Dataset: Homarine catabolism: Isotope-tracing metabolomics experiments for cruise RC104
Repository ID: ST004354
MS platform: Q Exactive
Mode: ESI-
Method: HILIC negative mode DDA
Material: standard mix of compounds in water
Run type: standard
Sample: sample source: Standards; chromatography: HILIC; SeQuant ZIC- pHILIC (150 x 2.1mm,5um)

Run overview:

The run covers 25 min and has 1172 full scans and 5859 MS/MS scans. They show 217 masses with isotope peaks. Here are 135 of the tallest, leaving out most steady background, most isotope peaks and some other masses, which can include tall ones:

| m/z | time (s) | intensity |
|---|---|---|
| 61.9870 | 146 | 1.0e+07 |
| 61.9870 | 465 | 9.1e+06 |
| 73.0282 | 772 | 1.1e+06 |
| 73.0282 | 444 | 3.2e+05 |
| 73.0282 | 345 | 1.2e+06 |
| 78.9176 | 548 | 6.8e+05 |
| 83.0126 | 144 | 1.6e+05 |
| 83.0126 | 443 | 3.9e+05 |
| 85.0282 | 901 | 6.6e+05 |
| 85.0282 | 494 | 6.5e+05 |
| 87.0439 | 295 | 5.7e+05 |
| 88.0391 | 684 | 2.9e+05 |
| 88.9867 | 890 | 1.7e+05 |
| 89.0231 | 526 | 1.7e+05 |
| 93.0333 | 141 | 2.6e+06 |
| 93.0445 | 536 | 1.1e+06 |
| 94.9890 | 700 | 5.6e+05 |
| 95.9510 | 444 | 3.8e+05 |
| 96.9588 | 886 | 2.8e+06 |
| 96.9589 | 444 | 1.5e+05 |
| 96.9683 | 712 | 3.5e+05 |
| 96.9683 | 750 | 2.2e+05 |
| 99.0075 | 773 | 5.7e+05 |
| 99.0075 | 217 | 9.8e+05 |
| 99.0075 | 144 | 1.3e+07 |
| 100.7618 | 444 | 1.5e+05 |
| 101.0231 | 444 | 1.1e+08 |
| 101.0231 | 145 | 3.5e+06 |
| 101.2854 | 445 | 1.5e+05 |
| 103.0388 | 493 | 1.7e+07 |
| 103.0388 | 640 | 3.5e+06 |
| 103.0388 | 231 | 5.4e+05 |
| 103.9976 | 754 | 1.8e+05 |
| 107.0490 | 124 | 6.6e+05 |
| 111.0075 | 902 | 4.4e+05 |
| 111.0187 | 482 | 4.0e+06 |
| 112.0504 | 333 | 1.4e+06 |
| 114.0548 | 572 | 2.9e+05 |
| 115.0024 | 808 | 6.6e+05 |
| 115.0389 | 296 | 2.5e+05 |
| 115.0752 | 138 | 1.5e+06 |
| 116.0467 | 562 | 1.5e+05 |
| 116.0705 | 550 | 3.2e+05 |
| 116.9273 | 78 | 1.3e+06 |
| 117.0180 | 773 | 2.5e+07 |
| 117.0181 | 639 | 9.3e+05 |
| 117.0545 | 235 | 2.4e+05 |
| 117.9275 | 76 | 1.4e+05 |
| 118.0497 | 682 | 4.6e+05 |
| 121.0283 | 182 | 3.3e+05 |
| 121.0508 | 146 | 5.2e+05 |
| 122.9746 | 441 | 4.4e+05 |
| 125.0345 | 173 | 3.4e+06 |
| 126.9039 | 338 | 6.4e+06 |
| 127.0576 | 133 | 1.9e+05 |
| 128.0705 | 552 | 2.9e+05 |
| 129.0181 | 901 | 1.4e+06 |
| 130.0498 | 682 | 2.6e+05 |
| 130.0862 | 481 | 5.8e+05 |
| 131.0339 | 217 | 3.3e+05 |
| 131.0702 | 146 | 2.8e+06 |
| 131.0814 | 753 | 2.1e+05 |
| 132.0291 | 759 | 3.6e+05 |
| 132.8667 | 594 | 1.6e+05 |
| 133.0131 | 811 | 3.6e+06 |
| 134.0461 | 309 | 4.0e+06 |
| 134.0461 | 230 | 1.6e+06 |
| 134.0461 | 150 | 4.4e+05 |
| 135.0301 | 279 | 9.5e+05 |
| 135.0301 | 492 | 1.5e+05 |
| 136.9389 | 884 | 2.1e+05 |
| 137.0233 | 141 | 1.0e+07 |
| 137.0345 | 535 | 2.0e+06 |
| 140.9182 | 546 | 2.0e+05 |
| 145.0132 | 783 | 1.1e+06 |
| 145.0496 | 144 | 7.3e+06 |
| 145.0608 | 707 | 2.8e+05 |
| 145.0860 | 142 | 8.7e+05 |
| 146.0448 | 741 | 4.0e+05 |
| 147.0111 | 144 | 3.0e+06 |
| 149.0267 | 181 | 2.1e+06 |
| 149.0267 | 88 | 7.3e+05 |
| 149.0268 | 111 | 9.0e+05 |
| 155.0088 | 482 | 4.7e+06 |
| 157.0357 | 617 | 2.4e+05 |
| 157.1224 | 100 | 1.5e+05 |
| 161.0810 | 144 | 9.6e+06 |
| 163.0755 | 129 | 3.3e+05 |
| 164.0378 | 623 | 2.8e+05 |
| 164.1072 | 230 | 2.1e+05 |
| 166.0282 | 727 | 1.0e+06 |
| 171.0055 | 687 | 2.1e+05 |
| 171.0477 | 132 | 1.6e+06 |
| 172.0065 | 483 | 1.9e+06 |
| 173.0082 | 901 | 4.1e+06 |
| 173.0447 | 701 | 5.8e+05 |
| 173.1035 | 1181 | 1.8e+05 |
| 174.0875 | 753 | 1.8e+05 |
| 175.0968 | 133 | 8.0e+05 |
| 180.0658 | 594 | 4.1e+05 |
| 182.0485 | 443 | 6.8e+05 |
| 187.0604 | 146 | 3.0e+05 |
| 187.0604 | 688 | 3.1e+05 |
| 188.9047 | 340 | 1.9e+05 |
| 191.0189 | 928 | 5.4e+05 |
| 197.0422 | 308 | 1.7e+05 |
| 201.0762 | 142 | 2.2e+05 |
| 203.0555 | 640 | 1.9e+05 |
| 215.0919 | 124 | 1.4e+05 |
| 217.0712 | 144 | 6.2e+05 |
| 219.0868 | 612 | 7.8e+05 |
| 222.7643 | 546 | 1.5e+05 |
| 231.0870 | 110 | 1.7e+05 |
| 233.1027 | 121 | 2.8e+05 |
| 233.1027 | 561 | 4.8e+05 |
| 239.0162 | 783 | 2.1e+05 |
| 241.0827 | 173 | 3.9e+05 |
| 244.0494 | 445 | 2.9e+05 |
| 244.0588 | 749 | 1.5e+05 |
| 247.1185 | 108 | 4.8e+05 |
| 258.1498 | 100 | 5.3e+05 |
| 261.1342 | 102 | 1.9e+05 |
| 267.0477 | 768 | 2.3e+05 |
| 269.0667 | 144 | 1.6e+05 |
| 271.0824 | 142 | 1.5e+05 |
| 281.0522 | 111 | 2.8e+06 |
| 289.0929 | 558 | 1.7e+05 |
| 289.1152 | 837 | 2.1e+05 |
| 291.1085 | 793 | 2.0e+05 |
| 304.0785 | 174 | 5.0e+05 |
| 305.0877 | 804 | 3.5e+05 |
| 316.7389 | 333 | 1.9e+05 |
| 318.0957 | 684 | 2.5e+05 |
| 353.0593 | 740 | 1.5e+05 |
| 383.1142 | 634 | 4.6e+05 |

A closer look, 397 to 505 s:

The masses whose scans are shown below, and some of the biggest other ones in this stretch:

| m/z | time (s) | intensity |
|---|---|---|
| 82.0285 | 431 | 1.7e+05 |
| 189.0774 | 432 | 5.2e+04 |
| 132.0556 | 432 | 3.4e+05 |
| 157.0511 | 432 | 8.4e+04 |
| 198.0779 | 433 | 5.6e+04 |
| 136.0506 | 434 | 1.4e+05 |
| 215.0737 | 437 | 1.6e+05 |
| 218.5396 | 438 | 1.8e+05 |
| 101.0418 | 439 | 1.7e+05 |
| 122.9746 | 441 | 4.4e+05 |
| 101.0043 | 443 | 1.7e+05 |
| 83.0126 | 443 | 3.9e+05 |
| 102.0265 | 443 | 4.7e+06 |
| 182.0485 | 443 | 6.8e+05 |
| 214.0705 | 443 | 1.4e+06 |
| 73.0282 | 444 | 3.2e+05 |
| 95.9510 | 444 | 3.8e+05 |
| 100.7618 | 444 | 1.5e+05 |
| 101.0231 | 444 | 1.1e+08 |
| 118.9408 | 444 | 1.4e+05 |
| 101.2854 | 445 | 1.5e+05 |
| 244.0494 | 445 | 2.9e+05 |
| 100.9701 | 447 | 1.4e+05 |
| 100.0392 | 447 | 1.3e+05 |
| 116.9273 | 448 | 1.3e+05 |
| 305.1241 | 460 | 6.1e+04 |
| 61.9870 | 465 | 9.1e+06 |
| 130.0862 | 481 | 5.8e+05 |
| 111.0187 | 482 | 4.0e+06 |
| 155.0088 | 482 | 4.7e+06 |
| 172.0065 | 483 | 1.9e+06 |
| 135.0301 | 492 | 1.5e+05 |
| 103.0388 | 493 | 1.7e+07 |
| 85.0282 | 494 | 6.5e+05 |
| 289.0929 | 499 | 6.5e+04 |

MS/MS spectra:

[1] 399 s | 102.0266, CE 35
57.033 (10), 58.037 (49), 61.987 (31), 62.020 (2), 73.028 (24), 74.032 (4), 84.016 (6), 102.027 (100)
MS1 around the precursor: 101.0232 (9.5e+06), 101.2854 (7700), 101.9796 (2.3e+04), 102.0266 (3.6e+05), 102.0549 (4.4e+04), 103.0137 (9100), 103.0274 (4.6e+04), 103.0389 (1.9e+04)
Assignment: Losses from the precursor: H2O to 84.016, CO2 to 58.037.

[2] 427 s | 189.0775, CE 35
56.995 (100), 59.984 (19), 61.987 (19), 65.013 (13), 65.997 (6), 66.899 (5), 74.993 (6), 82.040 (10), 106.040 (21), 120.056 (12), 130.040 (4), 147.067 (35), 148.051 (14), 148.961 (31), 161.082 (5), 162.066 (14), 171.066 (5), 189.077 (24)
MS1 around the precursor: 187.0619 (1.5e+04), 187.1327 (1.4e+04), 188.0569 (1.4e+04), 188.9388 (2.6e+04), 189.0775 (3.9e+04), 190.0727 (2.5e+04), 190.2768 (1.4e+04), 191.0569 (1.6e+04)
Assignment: Losses from the precursor: HCN to 162.066, C2H2O to 147.067.

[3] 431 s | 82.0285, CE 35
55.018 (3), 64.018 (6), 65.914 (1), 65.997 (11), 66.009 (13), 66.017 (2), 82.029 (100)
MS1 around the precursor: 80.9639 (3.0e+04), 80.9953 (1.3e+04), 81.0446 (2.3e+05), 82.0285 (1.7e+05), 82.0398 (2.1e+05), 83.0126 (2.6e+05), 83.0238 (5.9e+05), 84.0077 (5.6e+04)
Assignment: Losses from the precursor: H2O to 64.018. Low-mass fragments fit 64.018 C4H2N-, 55.018 C3H3O-. The spectrum may be mixed.

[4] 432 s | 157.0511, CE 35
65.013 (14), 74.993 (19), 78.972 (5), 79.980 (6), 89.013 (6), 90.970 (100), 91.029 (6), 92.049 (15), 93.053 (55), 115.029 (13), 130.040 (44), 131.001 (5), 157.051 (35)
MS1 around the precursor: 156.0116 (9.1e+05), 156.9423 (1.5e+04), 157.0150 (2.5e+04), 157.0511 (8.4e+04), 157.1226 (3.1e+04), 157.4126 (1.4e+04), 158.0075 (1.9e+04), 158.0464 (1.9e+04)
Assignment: Tentative composition C8H5N4-. This ion alone may not settle the call. The spectrum may be mixed.

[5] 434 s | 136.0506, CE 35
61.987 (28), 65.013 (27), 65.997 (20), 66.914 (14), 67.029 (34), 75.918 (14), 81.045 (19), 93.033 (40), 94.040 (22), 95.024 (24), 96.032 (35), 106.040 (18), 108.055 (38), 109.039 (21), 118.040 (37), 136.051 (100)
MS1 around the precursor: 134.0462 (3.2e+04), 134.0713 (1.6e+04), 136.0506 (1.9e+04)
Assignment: Composition C6H6N3O-; not identified further.
Annotated peaks: 65.013 = C3HN2- loss of C3H5NO | 65.997 = C3NO- loss of C3H6N2 | 67.029 = C3H3N2- loss of C3H3NO | 81.045 = C4H5N2- loss of C2HNO | 94.040 = C4H4N3- loss of C2H2O | 95.024 = C4H3N2O- loss of C2H3N | 96.032 = C4H4N2O-• | 106.040 = C5H4N3- loss of CH2O | 108.055 = C5H6N3- loss of CO | 109.039 = C5H5N2O- loss of HCN | 118.040 = C6H4N3- loss of H2O | 136.051 = precursor

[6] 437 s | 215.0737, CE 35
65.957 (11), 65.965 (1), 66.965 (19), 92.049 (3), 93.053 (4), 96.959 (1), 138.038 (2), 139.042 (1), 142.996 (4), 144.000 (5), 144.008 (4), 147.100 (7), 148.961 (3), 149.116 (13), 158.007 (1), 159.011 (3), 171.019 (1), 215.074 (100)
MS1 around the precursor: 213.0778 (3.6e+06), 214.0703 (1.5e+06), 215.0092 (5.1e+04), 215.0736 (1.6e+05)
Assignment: Losses from the precursor: C4H8 to 159.011.

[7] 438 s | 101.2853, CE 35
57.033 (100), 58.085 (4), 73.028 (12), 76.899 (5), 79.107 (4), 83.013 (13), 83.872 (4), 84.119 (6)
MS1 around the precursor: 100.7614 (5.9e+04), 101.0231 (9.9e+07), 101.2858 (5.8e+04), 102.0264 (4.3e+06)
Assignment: Unknown. The spectrum may be mixed.

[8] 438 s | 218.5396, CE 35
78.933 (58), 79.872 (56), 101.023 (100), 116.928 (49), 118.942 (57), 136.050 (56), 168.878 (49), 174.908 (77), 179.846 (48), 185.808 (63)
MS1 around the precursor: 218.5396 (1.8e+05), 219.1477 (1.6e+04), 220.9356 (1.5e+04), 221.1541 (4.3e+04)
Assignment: Likely inorganic or metal-containing ion.

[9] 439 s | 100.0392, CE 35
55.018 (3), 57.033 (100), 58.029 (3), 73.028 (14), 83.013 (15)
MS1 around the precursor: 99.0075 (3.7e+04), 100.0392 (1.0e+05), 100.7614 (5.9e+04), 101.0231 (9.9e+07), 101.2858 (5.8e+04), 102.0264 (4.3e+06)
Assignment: Losses from the precursor: NH3 to 83.013, HCN to 73.028, HNCO to 57.033. Low-mass fragments fit 83.013 C4H3O2-, 73.028 C3H5O2-, 57.033 C3H5O-.

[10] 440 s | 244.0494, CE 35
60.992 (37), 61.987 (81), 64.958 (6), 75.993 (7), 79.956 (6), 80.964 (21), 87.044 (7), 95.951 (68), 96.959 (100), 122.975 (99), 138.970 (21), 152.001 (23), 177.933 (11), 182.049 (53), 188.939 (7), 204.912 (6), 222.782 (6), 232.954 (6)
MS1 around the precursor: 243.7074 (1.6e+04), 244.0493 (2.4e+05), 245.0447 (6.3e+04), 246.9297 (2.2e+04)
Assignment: Composition C6H14NO7S-; not identified further. Likely class: Organic sulfuric acids and derivatives.
Annotated peaks: 60.992 = CHO3- | 80.964 = HO3S- | 87.044 = C4H7O2- | 96.959 = HO4S- | 122.975 = C2H3O4S- | 138.970 = C2H3O5S- | 152.001 = C3H6NO4S- loss of C3H8O3 | 182.049 = C5H12NO4S- loss of CH2O3

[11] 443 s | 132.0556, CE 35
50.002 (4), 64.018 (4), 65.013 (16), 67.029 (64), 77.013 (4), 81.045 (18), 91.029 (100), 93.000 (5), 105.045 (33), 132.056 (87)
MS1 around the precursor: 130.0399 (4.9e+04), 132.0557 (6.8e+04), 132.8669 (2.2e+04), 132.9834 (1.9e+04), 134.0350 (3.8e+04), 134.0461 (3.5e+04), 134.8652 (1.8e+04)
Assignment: Tentative composition C7H6N3-. This spectrum alone may not be enough to confirm it.
Annotated peaks: 64.018 = C4H2N- loss of C3H4N2 | 65.013 = C3HN2- loss of C4H5N | 67.029 = C3H3N2- loss of C4H3N | 91.029 = C5H3N2- loss of C2H3N | 105.045 = C6H5N2- loss of HCN | 132.056 = precursor

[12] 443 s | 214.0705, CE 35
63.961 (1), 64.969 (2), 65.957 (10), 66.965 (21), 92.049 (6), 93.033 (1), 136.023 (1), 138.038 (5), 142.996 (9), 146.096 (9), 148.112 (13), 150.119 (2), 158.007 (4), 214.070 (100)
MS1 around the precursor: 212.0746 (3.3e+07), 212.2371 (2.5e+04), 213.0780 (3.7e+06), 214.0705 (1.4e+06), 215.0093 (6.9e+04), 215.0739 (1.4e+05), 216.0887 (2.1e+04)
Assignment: Losses from the precursor: C4H8 to 158.007. Low-mass fragments fit 142.996 C5H3O5-, 92.049 C6H6N-.

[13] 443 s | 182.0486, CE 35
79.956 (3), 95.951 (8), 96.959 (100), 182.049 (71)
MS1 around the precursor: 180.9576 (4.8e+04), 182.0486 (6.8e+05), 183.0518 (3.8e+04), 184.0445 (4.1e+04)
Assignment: Tentative composition C5H12NO4S-.
Annotated peaks: 96.959 = HO4S- loss of C5H11N | 182.049 = precursor

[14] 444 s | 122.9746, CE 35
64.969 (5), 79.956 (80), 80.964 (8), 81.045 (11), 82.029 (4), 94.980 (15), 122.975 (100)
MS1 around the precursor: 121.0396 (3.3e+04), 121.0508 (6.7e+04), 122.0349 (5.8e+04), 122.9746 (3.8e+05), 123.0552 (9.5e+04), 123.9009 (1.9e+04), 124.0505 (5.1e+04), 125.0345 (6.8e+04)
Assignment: Elutes with scan 10, which has this ion among its fragments, so it may be a piece formed before the scan. Without that clue: Composition C2H3O4S-; not identified further. Likely class: Organic sulfonic acids and derivatives.
Annotated peaks: 64.969 = HO2S- loss of C2H2O2 | 80.964 = HO3S- loss of C2H2O | 94.980 = CH3O3S- loss of CO | 122.975 = precursor

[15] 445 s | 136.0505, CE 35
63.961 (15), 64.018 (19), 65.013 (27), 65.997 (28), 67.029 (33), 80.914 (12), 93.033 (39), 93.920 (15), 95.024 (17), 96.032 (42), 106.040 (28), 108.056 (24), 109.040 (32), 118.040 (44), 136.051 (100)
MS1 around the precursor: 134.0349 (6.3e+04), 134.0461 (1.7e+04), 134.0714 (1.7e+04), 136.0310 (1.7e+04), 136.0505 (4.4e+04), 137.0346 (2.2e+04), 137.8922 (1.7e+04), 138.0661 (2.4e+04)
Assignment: C6H6N3O-; most likely C6H7N3O as [M-H]-. No structure assigned. A better scan would help confirm this.
Annotated peaks: 64.018 = C4H2N- loss of C2H4N2O | 65.013 = C3HN2- loss of C3H5NO | 65.997 = C3NO- loss of C3H6N2 | 67.029 = C3H3N2- loss of C3H3NO | 95.024 = C4H3N2O- loss of C2H3N | 96.032 = C4H4N2O-• | 106.040 = C5H4N3- loss of CH2O | 108.056 = C5H6N3- loss of CO | 109.040 = C5H5N2O- loss of HCN | 118.040 = C6H4N3- loss of H2O | 136.051 = precursor

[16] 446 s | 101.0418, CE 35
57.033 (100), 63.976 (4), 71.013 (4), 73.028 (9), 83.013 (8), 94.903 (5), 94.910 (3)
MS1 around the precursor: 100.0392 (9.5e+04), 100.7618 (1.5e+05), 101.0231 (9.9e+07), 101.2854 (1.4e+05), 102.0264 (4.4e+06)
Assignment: Unassigned. The spectrum may be mixed.

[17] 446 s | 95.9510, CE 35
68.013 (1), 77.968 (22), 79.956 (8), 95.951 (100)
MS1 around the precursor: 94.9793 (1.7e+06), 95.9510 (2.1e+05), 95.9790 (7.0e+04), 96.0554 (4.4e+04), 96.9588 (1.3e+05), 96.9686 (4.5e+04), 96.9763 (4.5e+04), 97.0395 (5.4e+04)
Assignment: Elutes with scan 10, whose fragments include this mass, so it may be a piece formed before the scan. Without that clue: Likely inorganic or metal-containing ion.

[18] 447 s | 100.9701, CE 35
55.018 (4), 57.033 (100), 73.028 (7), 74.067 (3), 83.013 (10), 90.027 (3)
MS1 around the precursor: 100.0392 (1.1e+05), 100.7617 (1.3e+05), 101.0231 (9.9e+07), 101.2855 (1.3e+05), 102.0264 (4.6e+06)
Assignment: Not annotated. The spectrum may be mixed.

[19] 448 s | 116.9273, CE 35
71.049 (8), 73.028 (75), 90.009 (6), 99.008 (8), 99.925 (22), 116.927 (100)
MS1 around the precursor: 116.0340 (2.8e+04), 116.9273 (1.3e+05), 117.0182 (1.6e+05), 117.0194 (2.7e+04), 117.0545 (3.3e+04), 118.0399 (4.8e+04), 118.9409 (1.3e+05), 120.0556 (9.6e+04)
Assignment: Not annotated. The spectrum may be mixed.

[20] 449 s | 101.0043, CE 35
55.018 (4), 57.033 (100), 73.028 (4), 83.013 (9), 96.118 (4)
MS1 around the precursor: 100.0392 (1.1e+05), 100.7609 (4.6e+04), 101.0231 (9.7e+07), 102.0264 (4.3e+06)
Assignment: Not annotated. The spectrum may be mixed.

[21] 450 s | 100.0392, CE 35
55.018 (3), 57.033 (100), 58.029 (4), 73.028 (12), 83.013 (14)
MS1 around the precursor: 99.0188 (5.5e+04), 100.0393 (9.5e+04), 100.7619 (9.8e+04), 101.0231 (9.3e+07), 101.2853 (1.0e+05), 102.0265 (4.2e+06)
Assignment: Losses from the precursor: NH3 to 83.013, HCN to 73.028, HNCO to 57.033. Low-mass fragments fit 83.013 C4H3O2-, 73.028 C3H5O2-, 57.033 C3H5O-.

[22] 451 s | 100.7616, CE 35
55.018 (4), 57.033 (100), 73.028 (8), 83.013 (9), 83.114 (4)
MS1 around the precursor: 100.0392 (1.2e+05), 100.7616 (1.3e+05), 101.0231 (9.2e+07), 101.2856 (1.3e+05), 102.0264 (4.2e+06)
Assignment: No confident match or formula. The spectrum may be mixed.

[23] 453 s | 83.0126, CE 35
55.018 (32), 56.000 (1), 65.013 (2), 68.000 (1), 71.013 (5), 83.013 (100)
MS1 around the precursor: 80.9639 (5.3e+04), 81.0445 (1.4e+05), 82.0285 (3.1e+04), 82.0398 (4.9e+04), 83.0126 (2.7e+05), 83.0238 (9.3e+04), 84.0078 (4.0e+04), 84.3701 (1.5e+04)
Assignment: Tentative composition C4H3O2-.
Annotated peaks: 55.018 = C3H3O- loss of CO | 83.013 = precursor

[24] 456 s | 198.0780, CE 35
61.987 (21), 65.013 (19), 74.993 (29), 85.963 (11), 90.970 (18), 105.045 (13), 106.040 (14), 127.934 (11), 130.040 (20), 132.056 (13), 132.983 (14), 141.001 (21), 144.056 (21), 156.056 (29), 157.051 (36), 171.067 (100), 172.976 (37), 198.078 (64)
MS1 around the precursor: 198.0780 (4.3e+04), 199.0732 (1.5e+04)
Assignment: Losses from the precursor: HCN to 171.067. Low-mass fragments fit 105.045 C6H5N2-.

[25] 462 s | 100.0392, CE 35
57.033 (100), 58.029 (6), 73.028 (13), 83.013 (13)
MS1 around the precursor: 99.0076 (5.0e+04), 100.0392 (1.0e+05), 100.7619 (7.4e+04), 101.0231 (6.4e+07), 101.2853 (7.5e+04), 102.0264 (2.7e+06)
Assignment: Losses from the precursor: NH3 to 83.013, HCN to 73.028, HNCO to 57.033. Low-mass fragments fit 83.013 C4H3O2-, 73.028 C3H5O2-, 58.029 C2H4NO-, 57.033 C3H5O-.

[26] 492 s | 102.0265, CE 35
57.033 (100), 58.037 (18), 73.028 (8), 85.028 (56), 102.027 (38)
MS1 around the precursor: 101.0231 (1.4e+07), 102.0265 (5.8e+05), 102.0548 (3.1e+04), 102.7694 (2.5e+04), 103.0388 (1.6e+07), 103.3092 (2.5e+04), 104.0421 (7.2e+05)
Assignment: Unknown.

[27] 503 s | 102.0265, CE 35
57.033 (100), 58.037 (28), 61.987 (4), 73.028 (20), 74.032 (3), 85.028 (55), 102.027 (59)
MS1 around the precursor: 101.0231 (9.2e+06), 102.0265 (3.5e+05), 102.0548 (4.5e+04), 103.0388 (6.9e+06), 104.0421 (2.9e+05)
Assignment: No annotation.

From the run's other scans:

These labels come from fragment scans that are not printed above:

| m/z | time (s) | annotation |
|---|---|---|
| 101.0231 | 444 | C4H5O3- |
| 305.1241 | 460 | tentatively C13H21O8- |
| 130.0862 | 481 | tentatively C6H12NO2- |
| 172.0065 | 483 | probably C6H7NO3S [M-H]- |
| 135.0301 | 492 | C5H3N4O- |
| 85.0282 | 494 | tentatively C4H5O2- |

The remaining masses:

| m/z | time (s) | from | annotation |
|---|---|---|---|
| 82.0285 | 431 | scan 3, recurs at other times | unknown (perhaps background, or a peak's tail) |
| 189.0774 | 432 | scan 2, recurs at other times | unknown (perhaps background, or a peak's tail) |
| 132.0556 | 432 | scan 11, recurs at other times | tentatively C7H6N3- (perhaps background, or a peak's tail) |
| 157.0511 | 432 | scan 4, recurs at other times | tentatively C8H5N4- (the spectrum may be mixed) (perhaps background, or a peak's tail) |
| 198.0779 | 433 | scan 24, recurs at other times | unknown (perhaps background, or a peak's tail) |
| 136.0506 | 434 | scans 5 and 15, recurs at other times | probably C6H7N3O [M-H]- (perhaps background, or a peak's tail) |
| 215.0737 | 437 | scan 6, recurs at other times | unknown (perhaps background, or a peak's tail) |
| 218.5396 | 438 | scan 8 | probably an inorganic or metal-containing ion |
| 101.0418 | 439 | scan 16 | unknown |
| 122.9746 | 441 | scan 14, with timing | C2H3O4S-, probably an in-source fragment of the molecule that gives 244.0494 (C6H14NO7S-) |
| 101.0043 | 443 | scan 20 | unknown |
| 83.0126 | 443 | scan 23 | tentatively C4H3O2- |
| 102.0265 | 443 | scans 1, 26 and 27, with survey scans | probably an isotope peak of 101.0231 |
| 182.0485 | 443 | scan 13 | tentatively C5H12NO4S- |
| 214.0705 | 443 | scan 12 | unknown |
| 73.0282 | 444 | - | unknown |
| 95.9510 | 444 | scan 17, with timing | probably an in-source fragment of the molecule that gives 244.0494 (C6H14NO7S-) |
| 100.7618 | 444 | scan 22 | unknown |
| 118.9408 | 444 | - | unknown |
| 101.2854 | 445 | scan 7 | unknown |
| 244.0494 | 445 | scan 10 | C6H14NO7S- |
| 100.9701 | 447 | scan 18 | unknown |
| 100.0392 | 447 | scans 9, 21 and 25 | unknown |
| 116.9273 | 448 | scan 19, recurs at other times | unknown (perhaps background, or a peak's tail) |
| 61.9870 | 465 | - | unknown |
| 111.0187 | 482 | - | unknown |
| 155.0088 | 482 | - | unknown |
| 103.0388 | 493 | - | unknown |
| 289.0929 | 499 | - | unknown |